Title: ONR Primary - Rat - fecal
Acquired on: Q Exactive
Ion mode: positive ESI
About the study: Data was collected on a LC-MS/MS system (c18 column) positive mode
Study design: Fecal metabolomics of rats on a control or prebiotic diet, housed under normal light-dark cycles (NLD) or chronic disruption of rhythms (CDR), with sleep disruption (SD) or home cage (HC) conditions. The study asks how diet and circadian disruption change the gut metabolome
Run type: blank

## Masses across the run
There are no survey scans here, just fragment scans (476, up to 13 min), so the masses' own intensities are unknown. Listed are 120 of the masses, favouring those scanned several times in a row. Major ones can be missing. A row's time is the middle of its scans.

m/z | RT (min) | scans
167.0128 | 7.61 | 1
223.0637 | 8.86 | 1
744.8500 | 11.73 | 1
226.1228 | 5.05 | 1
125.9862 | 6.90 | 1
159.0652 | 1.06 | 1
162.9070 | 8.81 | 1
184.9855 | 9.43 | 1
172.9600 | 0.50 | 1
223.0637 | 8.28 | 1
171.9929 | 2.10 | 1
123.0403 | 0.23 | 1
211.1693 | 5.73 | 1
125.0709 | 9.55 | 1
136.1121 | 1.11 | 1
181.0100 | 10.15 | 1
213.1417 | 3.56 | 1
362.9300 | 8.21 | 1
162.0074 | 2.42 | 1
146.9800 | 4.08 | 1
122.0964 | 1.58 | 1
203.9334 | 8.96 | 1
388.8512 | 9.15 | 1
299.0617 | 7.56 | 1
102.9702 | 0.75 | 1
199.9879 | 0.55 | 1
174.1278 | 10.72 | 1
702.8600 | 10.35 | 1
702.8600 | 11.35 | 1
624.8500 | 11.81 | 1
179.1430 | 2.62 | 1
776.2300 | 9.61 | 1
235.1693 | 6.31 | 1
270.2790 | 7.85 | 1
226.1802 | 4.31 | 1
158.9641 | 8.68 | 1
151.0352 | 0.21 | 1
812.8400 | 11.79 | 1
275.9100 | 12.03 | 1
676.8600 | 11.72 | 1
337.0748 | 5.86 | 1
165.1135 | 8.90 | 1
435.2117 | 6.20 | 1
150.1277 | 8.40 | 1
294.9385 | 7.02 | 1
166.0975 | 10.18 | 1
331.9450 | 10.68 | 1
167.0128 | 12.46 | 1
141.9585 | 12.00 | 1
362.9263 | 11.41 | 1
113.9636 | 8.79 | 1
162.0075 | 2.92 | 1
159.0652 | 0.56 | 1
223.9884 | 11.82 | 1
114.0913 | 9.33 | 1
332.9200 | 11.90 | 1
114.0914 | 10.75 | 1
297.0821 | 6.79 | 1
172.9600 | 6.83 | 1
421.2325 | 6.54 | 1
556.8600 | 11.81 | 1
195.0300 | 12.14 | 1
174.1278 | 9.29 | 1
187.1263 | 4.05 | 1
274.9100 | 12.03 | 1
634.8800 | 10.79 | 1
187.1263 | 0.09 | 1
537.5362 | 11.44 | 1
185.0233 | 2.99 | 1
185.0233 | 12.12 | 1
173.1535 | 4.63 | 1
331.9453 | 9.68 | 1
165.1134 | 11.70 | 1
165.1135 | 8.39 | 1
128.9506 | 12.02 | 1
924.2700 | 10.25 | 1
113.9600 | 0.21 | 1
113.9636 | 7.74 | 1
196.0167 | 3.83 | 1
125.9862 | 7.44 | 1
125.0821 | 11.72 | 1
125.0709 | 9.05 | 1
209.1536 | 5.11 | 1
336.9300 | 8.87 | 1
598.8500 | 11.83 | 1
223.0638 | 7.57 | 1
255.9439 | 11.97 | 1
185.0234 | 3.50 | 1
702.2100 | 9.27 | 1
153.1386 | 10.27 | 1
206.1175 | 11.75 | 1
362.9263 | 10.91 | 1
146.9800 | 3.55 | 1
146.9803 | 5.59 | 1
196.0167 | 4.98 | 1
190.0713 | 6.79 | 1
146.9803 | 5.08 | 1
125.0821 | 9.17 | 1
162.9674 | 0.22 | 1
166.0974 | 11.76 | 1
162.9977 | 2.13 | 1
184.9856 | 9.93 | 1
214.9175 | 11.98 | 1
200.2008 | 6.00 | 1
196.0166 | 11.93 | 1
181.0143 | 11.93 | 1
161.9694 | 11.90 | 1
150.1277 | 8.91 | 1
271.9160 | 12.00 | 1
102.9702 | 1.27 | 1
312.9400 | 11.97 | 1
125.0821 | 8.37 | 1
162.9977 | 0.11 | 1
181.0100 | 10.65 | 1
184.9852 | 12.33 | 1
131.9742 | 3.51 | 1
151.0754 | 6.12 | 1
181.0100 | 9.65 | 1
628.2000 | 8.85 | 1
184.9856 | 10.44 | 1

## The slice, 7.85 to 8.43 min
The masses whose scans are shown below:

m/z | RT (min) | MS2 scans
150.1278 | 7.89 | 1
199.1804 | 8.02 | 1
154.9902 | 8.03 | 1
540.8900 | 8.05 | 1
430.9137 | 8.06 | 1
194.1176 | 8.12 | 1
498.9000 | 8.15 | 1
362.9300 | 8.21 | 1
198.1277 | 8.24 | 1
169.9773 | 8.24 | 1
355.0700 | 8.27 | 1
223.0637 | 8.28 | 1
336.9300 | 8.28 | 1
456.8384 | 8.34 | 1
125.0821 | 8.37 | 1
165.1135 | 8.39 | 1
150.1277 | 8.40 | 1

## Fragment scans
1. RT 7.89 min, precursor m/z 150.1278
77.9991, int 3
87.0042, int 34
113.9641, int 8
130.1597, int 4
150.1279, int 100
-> Ion formula probably C10H16N+.

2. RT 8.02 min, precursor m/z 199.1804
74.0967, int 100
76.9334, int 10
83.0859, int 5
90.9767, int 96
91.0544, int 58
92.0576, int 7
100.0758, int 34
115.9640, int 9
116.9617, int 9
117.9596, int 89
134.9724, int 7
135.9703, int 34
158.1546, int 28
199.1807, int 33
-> Ion formula probably C11H23N2O+. Confidence 0.61. Class: Organic carbonic acids and derivatives.
Peaks: 199.1807: C11H23N2O+ (precursor); 158.1546: C9H20NO+ loss of C2H3N; 100.0758: C5H10NO+ loss of C6H13N; 91.0544: C7H7+; 83.0859: C6H11+ loss of C5H12N2O; 74.0967: C4H12N+ loss of C7H11NO
Candidates for C11H22N2O [M+H]+, with the chance of each: 0.49 3-cyclohexyl-1,1-diethylurea, CCN(CC)C(=O)NC1CCCCC1; 0.51 other

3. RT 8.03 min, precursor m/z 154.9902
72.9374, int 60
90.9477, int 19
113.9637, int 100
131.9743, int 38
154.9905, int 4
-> Likely inorganic or metal-containing ion. Confidence 0.80.

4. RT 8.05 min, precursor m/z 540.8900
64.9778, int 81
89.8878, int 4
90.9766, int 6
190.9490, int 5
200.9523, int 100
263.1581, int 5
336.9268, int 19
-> Likely inorganic or metal-containing ion. Confidence 0.80.

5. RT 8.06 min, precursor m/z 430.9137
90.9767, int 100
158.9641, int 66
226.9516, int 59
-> Likely salt cluster ion. Confidence 0.84.

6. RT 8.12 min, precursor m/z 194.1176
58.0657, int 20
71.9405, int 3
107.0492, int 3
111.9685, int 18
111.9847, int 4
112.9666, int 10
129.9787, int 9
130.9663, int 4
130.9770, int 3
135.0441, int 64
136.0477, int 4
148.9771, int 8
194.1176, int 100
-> Likely formula C11H16NO2 ([M]+, ion C11H16NO2+). Confidence 0.75.
Peaks: 194.1176: C11H16NO2+ (precursor); 135.0441: C8H7O2+ loss of C3H9N; 107.0492: C7H7O+ loss of C4H9NO; 58.0657: C3H8N+ loss of C8H8O2
Candidates for C11H16NO2 [M]+, with the chance of each: 0.53 (4-carboxyphenyl)methyl-trimethylazanium, C[N+](C)(C)Cc1ccc(C(=O)O)cc1; 0.47 other

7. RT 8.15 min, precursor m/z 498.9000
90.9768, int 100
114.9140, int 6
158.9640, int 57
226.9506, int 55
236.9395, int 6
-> Likely salt cluster ion. Confidence 0.96.

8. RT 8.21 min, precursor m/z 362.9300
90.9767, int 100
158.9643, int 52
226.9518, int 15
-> Likely salt cluster ion. Confidence 0.97.

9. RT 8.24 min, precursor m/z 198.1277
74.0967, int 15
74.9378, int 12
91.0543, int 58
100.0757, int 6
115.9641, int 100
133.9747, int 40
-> Ion formula C14H16N+; adduct and structure open. Much of the strong signal is not assigned to this ion.

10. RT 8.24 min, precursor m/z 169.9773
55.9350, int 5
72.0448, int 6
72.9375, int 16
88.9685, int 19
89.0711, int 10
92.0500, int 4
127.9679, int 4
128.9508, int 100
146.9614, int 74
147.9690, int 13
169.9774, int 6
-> Likely inorganic or metal-containing ion. Confidence 0.80.

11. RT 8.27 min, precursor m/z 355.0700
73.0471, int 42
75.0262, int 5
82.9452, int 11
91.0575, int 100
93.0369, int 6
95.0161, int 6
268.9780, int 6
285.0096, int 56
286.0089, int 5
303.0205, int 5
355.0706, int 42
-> Likely siloxane background ion. Confidence 0.95.

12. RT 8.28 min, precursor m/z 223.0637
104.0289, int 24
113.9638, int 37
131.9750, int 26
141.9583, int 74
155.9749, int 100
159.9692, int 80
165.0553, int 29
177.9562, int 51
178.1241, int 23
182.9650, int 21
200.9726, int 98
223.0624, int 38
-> Likely inorganic or metal-containing ion. This scan alone may not settle the call. Confidence 0.78.

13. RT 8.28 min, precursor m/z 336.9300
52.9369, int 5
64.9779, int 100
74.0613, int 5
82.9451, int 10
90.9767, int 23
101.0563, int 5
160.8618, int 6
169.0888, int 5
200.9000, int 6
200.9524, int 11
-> Likely inorganic or metal-containing ion. Confidence 0.80.

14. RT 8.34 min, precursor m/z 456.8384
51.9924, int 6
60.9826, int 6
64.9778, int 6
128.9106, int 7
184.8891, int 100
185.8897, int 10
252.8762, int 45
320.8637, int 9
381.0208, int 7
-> Likely inorganic or metal-containing ion. Confidence 0.80.

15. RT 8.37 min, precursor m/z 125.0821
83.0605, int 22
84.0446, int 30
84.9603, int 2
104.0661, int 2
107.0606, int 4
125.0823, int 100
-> Ion formula C5H9N4+; adduct and structure open. This scan alone may not settle the call.

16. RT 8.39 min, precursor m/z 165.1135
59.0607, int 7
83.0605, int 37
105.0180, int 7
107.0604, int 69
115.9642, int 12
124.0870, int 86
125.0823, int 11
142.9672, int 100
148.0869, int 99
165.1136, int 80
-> Ion formula probably C8H13N4+. Confidence 0.80.
Peaks: 165.1136: C8H13N4+ (precursor); 148.0869: C8H10N3+ loss of NH3; 125.0823: C5H9N4+ loss of C3H4; 124.0870: C6H10N3+ loss of C2H3N; 107.0604: C6H7N2+ loss of C2H6N2; 83.0605: C4H7N2+ loss of C4H6N2; 59.0607: C2H7N2+ loss of C6H6N2

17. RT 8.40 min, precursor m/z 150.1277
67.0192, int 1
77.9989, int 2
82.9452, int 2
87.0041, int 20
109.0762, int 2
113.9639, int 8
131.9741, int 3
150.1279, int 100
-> Ion formula probably C10H16N+.

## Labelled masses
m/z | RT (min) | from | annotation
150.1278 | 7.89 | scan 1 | tentatively C10H16N+
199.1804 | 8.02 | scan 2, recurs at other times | tentatively C11H23N2O+ (perhaps background, or a peak's tail)
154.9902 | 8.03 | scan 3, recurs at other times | probably an inorganic or metal-containing ion (perhaps background, or a peak's tail)
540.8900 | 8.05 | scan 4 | probably an inorganic or metal-containing ion
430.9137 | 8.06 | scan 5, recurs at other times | probably a salt cluster ion (perhaps background, or a peak's tail)
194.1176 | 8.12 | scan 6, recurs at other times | probably C11H16NO2 [M]+ (perhaps background, or a peak's tail)
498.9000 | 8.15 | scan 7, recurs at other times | probably a salt cluster ion (perhaps background, or a peak's tail)
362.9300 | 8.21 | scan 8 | probably a salt cluster ion
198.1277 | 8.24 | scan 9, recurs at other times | probably C14H16N+ (the spectrum may be mixed) (perhaps background, or a peak's tail)
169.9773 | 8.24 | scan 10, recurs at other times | probably an inorganic or metal-containing ion (perhaps background, or a peak's tail)
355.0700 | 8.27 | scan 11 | probably a siloxane background ion
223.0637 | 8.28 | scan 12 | probably an inorganic or metal-containing ion
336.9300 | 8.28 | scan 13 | probably an inorganic or metal-containing ion
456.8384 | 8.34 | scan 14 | probably an inorganic or metal-containing ion
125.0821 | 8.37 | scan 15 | probably C5H9N4+
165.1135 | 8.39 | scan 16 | tentatively C8H13N4+
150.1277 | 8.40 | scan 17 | tentatively C10H16N+